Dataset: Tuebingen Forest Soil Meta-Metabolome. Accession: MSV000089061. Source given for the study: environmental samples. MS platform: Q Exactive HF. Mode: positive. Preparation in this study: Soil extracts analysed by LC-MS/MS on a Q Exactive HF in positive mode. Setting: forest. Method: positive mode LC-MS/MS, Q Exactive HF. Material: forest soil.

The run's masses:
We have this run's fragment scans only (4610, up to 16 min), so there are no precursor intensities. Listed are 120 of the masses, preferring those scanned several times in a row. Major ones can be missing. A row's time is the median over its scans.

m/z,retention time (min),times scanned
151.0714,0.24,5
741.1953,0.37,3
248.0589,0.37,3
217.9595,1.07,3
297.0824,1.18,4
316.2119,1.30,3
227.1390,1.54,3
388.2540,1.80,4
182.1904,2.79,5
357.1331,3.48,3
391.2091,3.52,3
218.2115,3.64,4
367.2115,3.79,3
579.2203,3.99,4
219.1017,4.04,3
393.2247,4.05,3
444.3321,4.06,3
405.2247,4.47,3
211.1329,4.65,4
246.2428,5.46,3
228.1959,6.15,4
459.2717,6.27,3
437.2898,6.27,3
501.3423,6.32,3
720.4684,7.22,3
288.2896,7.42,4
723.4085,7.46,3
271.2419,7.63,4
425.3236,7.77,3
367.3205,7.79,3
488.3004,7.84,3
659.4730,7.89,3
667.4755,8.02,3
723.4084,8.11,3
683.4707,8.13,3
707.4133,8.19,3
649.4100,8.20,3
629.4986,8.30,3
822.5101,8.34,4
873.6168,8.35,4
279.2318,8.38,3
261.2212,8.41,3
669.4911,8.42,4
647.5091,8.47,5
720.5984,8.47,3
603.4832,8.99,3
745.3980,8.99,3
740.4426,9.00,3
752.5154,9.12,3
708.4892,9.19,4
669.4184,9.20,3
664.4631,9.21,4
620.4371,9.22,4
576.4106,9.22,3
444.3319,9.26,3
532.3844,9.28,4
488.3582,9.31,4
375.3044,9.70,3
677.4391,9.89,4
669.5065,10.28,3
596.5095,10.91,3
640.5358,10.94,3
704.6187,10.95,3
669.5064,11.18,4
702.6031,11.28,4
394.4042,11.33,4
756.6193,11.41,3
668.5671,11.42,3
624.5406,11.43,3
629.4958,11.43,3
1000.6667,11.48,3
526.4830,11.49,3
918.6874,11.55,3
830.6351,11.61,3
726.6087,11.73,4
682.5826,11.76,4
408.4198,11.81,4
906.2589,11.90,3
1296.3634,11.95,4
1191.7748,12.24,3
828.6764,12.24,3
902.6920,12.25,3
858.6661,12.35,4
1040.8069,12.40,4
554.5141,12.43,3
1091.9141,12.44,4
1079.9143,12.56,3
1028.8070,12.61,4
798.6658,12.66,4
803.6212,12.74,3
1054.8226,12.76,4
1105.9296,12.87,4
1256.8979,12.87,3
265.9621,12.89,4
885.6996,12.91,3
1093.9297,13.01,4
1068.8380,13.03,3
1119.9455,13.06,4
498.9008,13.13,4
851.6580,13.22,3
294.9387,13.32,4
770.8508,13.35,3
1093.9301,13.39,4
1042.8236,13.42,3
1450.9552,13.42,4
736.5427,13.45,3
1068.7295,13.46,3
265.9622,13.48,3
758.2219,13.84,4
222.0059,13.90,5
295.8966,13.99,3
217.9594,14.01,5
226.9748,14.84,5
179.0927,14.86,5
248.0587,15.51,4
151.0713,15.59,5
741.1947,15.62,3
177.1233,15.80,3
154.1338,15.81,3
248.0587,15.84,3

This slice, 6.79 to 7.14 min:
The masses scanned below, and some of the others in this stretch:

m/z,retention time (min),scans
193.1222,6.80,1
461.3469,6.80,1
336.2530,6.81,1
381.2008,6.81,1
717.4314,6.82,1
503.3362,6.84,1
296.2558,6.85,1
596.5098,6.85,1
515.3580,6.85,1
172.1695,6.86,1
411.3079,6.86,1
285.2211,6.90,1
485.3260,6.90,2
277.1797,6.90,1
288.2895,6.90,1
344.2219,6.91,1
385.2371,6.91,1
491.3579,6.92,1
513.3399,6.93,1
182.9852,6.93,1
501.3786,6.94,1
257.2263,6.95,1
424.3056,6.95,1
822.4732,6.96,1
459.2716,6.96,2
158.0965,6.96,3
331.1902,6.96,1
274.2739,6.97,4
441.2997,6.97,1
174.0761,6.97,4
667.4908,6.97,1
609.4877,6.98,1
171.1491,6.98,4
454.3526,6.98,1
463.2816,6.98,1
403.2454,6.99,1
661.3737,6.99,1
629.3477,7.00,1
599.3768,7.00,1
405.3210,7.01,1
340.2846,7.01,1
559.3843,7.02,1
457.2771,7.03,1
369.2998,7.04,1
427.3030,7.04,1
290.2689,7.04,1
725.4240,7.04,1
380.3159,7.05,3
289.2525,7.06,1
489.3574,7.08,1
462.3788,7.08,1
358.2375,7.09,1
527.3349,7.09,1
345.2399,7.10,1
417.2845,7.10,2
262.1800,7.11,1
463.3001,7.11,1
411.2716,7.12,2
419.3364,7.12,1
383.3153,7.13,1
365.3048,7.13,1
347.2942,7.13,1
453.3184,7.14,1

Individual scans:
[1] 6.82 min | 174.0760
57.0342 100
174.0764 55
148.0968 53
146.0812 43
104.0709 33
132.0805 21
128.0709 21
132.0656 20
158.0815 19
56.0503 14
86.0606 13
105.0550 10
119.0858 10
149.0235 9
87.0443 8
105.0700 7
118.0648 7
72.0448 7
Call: Ion formula C7H12NO4+; adduct and structure open.
Peak assignments:
  m/z 174.0764 C7H12NO4+ (precursor)
  m/z 146.0812 C6H12NO3+ (loss of CO)
  m/z 132.0656 C5H10NO3+ (loss of C2H2O)
  m/z 128.0709 C6H10NO2+ (loss of CH2O2)
  m/z 105.0550 C4H9O3+ (loss of C3H3NO)
  m/z 104.0709 C4H10NO2+ (loss of C3H2O2)
  m/z 87.0443 C4H7O2+ (loss of C3H5NO2)
  m/z 86.0606 C4H8NO+ (loss of C3H4O3)
  m/z 72.0448 C3H6NO+
  m/z 57.0342 C3H5O+
  m/z 56.0503 C3H6N+

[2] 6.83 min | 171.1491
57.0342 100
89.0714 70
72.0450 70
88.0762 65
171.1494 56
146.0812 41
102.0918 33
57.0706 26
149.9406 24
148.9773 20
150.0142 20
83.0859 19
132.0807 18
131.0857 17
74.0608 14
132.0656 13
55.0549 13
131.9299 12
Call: Ion C9H19N2O+, likely [M+H]+ of C9H18N2O; structure open.
Peak assignments:
  m/z 171.1494 C9H19N2O+ (precursor)
  m/z 102.0918 C5H12NO+ (loss of C4H7N)
  m/z 89.0714 C3H9N2O+ (loss of C6H10)
  m/z 88.0762 C4H10NO+ (loss of C5H9N)
  m/z 83.0859 C6H11+ (loss of C3H8N2O)
  m/z 74.0608 C3H8NO+ (loss of C6H11N)
  m/z 72.0450 C3H6NO+ (loss of C6H13N)
  m/z 57.0706 C4H9+
  m/z 57.0342 C3H5O+
  m/z 55.0549 C4H7+

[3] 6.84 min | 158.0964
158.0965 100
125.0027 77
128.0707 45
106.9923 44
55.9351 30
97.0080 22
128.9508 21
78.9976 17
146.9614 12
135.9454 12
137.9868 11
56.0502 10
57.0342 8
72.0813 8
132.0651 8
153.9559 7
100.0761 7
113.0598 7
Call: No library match. Formula: undetermined.

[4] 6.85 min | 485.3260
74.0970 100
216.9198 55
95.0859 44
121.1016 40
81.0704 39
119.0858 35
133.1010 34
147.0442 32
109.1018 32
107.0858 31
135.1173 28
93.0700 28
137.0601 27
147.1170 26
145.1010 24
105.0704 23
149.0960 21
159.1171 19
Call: Ion formula C30H45O5+; adduct and structure open.
Peak assignments:
  m/z 149.0960 C10H13O+
  m/z 147.0442 C9H7O2+
  m/z 137.0601 C8H9O2+
  m/z 119.0858 C9H11+
  m/z 109.1018 C8H13+
  m/z 107.0858 C8H11+
  m/z 105.0704 C8H9+
  m/z 95.0859 C7H11+
  m/z 93.0700 C7H9+
  m/z 81.0704 C6H9+

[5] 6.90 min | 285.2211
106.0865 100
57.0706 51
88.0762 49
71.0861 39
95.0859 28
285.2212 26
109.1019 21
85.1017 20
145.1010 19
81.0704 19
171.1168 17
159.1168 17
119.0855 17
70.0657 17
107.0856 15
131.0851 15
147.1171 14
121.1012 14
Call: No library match. Formula: undetermined. Fragments with one fitting formula: 171.1168 C13H15+, 119.0855 C9H11+, 107.0856 C8H11+, 95.0859 C7H11+, 85.1017 C6H13+, 81.0704 C6H9+, 70.0657 C4H8N+. Often a marker: 70.0657 (proline immonium); isomers are possible.

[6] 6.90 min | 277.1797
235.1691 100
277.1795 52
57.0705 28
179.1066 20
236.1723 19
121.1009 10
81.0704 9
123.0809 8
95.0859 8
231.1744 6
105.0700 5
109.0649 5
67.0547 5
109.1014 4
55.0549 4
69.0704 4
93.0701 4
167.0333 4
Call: Ion formula C17H25O3+; adduct and structure open.
Peak assignments:
  m/z 277.1795 C17H25O3+ (precursor)
  m/z 235.1691 C15H23O2+ (loss of C2H2O)
  m/z 231.1744 C16H23O+ (loss of CH2O2)
  m/z 179.1066 C11H15O2+ (loss of C6H10O)
  m/z 123.0809 C8H11O+
  m/z 109.1014 C8H13+
  m/z 109.0649 C7H9O+
  m/z 105.0700 C8H9+
  m/z 95.0859 C7H11+
  m/z 81.0704 C6H9+
  m/z 69.0704 C5H9+
  m/z 67.0547 C5H7+
  m/z 57.0705 C4H9+
  m/z 55.0549 C4H7+

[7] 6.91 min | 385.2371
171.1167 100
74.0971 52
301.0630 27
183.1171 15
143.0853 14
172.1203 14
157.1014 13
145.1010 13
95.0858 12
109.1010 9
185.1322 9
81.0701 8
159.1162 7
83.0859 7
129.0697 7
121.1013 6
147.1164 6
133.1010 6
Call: Ion C24H33O4+, likely [M+H]+ of C24H32O4; structure open. Class: Prenol lipids.
Peak assignments:
  m/z 185.1322 C14H17+
  m/z 183.1171 C14H15+
  m/z 171.1167 C13H15+
  m/z 157.1014 C12H13+
  m/z 143.0853 C11H11+
  m/z 129.0697 C10H9+
  m/z 109.1010 C8H13+
  m/z 95.0858 C7H11+
  m/z 83.0859 C6H11+
  m/z 81.0701 C6H9+
Chance of each structure:
  Abiesadine i, CC(C)(O)c1ccc2c(c1)CCC1C(C)(COC(=O)CCC(=O)O)CCCC21C as [M+H-H2O]+ (9%)
  C=C(C)c1ccc2c(c1)CCC1C(C)(COC(=O)CCC(=O)O)CCCC21C as [M+H]+ (in silico) (3%)
  not listed (88%)

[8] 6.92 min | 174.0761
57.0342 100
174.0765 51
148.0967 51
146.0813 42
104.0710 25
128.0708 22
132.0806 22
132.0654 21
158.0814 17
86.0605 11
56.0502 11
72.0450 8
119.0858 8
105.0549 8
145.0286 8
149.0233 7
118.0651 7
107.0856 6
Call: Ion formula C7H12NO4+; adduct and structure open.
Peak assignments:
  m/z 174.0765 C7H12NO4+ (precursor)
  m/z 146.0813 C6H12NO3+ (loss of CO)
  m/z 132.0654 C5H10NO3+ (loss of C2H2O)
  m/z 128.0708 C6H10NO2+ (loss of CH2O2)
  m/z 105.0549 C4H9O3+ (loss of C3H3NO)
  m/z 104.0710 C4H10NO2+ (loss of C3H2O2)
  m/z 86.0605 C4H8NO+ (loss of C3H4O3)
  m/z 72.0450 C3H6NO+
  m/z 57.0342 C3H5O+
  m/z 56.0502 C3H6N+

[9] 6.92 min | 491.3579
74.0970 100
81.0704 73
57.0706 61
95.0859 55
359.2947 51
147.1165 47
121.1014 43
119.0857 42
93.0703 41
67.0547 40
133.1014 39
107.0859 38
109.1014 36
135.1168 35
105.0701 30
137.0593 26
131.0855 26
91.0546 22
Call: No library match. Formula: undetermined. Fragments with one fitting formula: 131.0855 C10H11+, 119.0857 C9H11+, 109.1014 C8H13+, 107.0859 C8H11+, 105.0701 C8H9+, 95.0859 C7H11+, 93.0703 C7H9+, 91.0546 C7H7+, 81.0704 C6H9+, 74.0970 C4H12N+, 67.0547 C5H7+. Often a marker: 91.0546 (benzyl or tropylium); isomers are possible.

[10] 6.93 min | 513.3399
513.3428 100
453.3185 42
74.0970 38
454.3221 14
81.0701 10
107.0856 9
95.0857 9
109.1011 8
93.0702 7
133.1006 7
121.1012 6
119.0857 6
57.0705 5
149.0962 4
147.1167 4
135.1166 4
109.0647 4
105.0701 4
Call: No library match. Formula: undetermined. Neutral losses: C2H4O2 to 453.3185. Fragments with one fitting formula: 149.0962 C10H13O+, 119.0857 C9H11+, 109.1011 C8H13+, 109.0647 C7H9O+, 107.0856 C8H11+, 105.0701 C8H9+, 95.0857 C7H11+, 93.0702 C7H9+, 81.0701 C6H9+.

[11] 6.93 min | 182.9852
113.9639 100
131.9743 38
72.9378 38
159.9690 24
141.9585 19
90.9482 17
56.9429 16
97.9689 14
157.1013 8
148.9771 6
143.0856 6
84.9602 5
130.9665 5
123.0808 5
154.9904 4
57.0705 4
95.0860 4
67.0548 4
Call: Likely inorganic or metal-containing ion.

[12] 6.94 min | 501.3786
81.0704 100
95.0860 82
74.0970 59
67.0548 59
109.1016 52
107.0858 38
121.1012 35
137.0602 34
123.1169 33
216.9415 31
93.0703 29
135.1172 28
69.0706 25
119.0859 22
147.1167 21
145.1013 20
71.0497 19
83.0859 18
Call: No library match. Formula: undetermined. Fragments with one fitting formula: 137.0602 C8H9O2+, 119.0859 C9H11+, 109.1016 C8H13+, 107.0858 C8H11+, 95.0860 C7H11+, 93.0703 C7H9+, 83.0859 C6H11+, 81.0704 C6H9+.

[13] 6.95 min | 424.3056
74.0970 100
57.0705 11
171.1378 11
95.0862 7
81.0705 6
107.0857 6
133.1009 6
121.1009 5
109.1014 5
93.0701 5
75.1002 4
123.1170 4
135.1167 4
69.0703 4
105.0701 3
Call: Ion formula C24H42NO5+; adduct and structure open.
Peak assignments:
  m/z 171.1378 C10H19O2+
  m/z 109.1014 C8H13+
  m/z 107.0857 C8H11+
  m/z 95.0862 C7H11+
  m/z 93.0701 C7H9+
  m/z 81.0705 C6H9+
  m/z 57.0705 C4H9+

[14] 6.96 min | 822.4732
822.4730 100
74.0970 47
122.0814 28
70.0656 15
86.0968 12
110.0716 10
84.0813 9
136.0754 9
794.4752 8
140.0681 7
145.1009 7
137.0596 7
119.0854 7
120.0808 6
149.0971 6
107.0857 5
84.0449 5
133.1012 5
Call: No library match. Formula: undetermined. Fragments with one fitting formula: 136.0754 C8H10NO+, 122.0814 C4H12NO3+, 120.0808 C8H10N+, 119.0854 C9H11+, 110.0716 C5H8N3+, 107.0857 C8H11+, 86.0968 C5H12N+, 84.0813 C5H10N+, 84.0449 C4H6NO+, 74.0970 C4H12N+, 70.0656 C4H8N+. Often a marker: 136.0754 (tyrosine immonium), 110.0716 (histidine immonium), 86.0968 (leucine or isoleucine immonium); isomers are possible.

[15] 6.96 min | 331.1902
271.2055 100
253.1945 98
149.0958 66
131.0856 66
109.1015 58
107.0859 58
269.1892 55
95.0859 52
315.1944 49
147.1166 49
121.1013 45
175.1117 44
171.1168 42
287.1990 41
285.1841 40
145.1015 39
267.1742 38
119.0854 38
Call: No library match. Formula: undetermined. Neutral losses: CH2O2 to 285.1841, CH2O2 + H2O to 267.1742. Fragments with one fitting formula: 171.1168 C13H15+, 149.0958 C10H13O+, 131.0856 C10H11+, 119.0854 C9H11+, 109.1015 C8H13+, 107.0859 C8H11+, 95.0859 C7H11+.

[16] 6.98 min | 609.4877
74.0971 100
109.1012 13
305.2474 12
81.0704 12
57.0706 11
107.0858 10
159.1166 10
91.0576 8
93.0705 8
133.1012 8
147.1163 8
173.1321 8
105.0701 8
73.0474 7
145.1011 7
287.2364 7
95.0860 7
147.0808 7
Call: Best ion formula, uncertain: C40H65O4+. Some main peaks are unassigned, so the spectrum may be mixed.

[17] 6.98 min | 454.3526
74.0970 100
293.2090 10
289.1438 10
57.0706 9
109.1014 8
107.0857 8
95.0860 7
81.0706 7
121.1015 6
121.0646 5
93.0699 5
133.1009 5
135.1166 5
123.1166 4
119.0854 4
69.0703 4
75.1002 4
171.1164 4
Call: Best ion formula, uncertain: C26H48NO5+.
Peak assignments:
  m/z 171.1164 C13H15+
  m/z 121.0646 C8H9O+
  m/z 119.0854 C9H11+
  m/z 109.1014 C8H13+
  m/z 107.0857 C8H11+
  m/z 95.0860 C7H11+
  m/z 93.0699 C7H9+
  m/z 81.0706 C6H9+
  m/z 74.0970 C4H12N+
  m/z 69.0703 C5H9+
  m/z 57.0706 C4H9+

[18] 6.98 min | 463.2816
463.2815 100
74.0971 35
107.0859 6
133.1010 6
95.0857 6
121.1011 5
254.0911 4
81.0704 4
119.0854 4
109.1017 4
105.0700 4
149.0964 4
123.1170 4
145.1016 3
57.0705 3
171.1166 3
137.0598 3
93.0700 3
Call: Ion formula C28H40NaO4+; adduct and structure open. This ion alone may not settle the call.
Peak assignments:
  m/z 463.2815 C28H40NaO4+ (precursor)
  m/z 254.0911 C14H15NaO3+•
  m/z 171.1166 C13H15+
  m/z 149.0964 C10H13O+
  m/z 137.0598 C8H9O2+
  m/z 119.0854 C9H11+
  m/z 109.1017 C8H13+
  m/z 107.0859 C8H11+
  m/z 105.0700 C8H9+
  m/z 95.0857 C7H11+
  m/z 93.0700 C7H9+
  m/z 81.0704 C6H9+
  m/z 57.0705 C4H9+

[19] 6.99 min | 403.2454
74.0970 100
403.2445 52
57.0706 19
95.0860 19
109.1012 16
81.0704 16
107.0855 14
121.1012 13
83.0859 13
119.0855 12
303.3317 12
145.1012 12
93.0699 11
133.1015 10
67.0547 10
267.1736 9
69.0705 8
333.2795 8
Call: Ion C22H36NaO5+, likely [M+Na]+ of C22H36O5; structure open.
Peak assignments:
  m/z 403.2445 C22H36NaO5+ (precursor)
  m/z 119.0855 C9H11+
  m/z 109.1012 C8H13+
  m/z 107.0855 C8H11+
  m/z 95.0860 C7H11+
  m/z 93.0699 C7H9+
  m/z 83.0859 C6H11+
  m/z 81.0704 C6H9+
  m/z 69.0705 C5H9+
  m/z 67.0547 C5H7+
  m/z 57.0706 C4H9+

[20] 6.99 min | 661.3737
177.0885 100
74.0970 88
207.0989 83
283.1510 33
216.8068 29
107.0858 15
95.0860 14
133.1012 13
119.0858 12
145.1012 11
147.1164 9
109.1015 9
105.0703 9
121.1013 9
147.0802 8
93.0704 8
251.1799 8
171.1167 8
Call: Best ion formula, uncertain: C40H53O8+. Some main peaks are unassigned, so the spectrum may be mixed.

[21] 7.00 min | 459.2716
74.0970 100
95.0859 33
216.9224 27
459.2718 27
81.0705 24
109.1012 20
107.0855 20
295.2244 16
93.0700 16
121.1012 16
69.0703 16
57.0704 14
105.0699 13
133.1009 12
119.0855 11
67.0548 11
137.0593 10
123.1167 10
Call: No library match. Formula: undetermined. Fragments with one fitting formula: 119.0855 C9H11+, 109.1012 C8H13+, 107.0855 C8H11+, 105.0699 C8H9+, 95.0859 C7H11+, 93.0700 C7H9+, 74.0970 C4H12N+, 69.0703 C5H9+, 67.0548 C5H7+, 57.0704 C4H9+.

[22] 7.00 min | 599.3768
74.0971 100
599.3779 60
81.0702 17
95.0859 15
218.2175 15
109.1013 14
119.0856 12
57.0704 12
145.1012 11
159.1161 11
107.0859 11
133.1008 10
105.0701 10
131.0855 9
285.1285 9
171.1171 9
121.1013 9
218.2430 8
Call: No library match. Formula: undetermined. Fragments with one fitting formula: 171.1171 C13H15+, 131.0855 C10H11+, 119.0856 C9H11+, 109.1013 C8H13+, 107.0859 C8H11+, 105.0701 C8H9+, 95.0859 C7H11+, 81.0702 C6H9+.

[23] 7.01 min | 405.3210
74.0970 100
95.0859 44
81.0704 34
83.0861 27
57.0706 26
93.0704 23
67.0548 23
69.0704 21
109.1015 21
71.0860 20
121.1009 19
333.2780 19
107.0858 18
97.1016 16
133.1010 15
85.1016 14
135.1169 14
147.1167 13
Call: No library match. Formula: undetermined. Fragments with one fitting formula: 109.1015 C8H13+, 107.0858 C8H11+, 97.1016 C7H13+, 95.0859 C7H11+, 93.0704 C7H9+, 85.1016 C6H13+, 83.0861 C6H11+, 81.0704 C6H9+, 71.0860 C5H11+, 69.0704 C5H9+, 67.0548 C5H7+.

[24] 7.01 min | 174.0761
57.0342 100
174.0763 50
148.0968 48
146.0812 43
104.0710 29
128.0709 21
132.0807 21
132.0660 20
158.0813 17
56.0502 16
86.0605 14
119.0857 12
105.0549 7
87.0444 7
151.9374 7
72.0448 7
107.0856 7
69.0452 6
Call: Ion formula C7H12NO4+; adduct and structure open.
Peak assignments:
  m/z 174.0763 C7H12NO4+ (precursor)
  m/z 146.0812 C6H12NO3+ (loss of CO)
  m/z 132.0660 C5H10NO3+ (loss of C2H2O)
  m/z 128.0709 C6H10NO2+ (loss of CH2O2)
  m/z 105.0549 C4H9O3+ (loss of C3H3NO)
  m/z 104.0710 C4H10NO2+ (loss of C3H2O2)
  m/z 87.0444 C4H7O2+ (loss of C3H5NO2)
  m/z 86.0605 C4H8NO+ (loss of C3H4O3)
  m/z 72.0448 C3H6NO+
  m/z 57.0342 C3H5O+
  m/z 56.0502 C3H6N+

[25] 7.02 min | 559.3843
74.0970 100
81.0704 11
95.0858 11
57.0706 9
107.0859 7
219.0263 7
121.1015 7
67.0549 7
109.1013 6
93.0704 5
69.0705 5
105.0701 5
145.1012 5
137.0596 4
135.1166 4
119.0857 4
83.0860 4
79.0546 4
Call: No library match. Formula: undetermined. Fragments with one fitting formula: 109.1013 C8H13+, 107.0859 C8H11+, 105.0701 C8H9+, 95.0858 C7H11+, 93.0704 C7H9+, 81.0704 C6H9+.

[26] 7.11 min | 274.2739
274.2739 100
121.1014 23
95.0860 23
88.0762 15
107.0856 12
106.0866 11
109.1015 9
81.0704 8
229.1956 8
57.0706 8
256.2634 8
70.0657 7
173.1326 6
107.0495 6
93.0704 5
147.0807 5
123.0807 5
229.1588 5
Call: Ion formula C16H36NO2+; adduct and structure open.
Peak assignments:
  m/z 274.2739 C16H36NO2+ (precursor)
  m/z 256.2634 C16H34NO+ (loss of H2O)
  m/z 109.1015 C8H13+
  m/z 107.0856 C8H11+
  m/z 95.0860 C7H11+
  m/z 93.0704 C7H9+
  m/z 81.0704 C6H9+
  m/z 57.0706 C4H9+

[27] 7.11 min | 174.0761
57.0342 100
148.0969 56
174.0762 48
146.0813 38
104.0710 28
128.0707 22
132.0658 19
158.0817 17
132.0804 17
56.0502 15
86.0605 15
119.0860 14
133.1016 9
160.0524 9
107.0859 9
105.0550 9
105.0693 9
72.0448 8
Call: Ion formula C7H12NO4+; adduct and structure open.
Peak assignments:
  m/z 174.0762 C7H12NO4+ (precursor)
  m/z 146.0813 C6H12NO3+ (loss of CO)
  m/z 132.0658 C5H10NO3+ (loss of C2H2O)
  m/z 128.0707 C6H10NO2+ (loss of CH2O2)
  m/z 105.0550 C4H9O3+ (loss of C3H3NO)
  m/z 104.0710 C4H10NO2+ (loss of C3H2O2)
  m/z 86.0605 C4H8NO+ (loss of C3H4O3)
  m/z 72.0448 C3H6NO+
  m/z 57.0342 C3H5O+
  m/z 56.0502 C3H6N+

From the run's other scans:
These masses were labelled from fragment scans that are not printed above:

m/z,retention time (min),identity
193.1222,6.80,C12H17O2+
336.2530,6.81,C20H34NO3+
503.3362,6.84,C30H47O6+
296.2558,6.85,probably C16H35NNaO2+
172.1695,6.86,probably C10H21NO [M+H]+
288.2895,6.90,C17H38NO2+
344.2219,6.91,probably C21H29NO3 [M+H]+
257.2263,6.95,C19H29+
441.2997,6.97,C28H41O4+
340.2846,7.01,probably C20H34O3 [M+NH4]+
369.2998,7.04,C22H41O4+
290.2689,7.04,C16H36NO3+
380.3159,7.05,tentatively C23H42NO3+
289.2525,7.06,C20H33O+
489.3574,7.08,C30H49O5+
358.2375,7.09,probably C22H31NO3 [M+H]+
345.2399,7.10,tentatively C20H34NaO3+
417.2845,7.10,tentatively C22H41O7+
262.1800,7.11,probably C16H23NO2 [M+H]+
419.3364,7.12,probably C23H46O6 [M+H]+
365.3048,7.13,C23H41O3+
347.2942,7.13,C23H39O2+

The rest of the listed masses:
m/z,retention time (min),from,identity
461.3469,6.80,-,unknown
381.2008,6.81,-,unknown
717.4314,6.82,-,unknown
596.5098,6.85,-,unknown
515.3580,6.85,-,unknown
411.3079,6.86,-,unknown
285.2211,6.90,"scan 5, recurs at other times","unknown (perhaps background, or a peak's tail)"
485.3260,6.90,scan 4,C30H45O5+
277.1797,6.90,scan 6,C17H25O3+
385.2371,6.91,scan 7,probably C24H32O4 [M+H]+
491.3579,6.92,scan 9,unknown
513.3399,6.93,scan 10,unknown
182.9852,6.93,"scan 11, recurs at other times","probably an inorganic or metal-containing ion (perhaps background, or a peak's tail)"
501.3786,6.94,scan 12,unknown
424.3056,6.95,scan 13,C24H42NO5+
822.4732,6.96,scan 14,unknown
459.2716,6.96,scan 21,unknown
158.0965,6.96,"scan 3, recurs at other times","unknown (perhaps background, or a peak's tail)"
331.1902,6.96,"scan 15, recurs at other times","unknown (perhaps background, or a peak's tail)"
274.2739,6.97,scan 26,C16H36NO2+
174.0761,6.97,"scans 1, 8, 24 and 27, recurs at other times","C7H12NO4+ (perhaps background, or a peak's tail)"
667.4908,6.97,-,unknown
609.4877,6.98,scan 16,tentatively C40H65O4+ (the spectrum may be mixed)
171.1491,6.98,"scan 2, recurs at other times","probably C9H18N2O [M+H]+ (perhaps background, or a peak's tail)"
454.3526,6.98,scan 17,tentatively C26H48NO5+
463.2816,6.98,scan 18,probably C28H40NaO4+
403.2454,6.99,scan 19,probably C22H36O5 [M+Na]+
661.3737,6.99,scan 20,tentatively C40H53O8+ (the spectrum may be mixed)
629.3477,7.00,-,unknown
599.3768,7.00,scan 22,unknown
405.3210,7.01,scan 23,unknown
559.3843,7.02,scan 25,unknown
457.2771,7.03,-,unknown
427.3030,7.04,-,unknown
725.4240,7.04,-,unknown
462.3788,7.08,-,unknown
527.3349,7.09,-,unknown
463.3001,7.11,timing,probably [M+2Na-H]+ of the molecule that gives 419.3364 (C23H46O6)
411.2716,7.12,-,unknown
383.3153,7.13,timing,probably [M+H-2H2O]+ of the molecule that gives 419.3364 (C23H46O6)
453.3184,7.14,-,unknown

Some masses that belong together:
- At 7.12 min, 3 masses probably come from one molecule, C23H46O6: 419.3364 [M+H]+, 383.3153 [M+H-2H2O]+ and 463.3001 [M+2Na-H]+.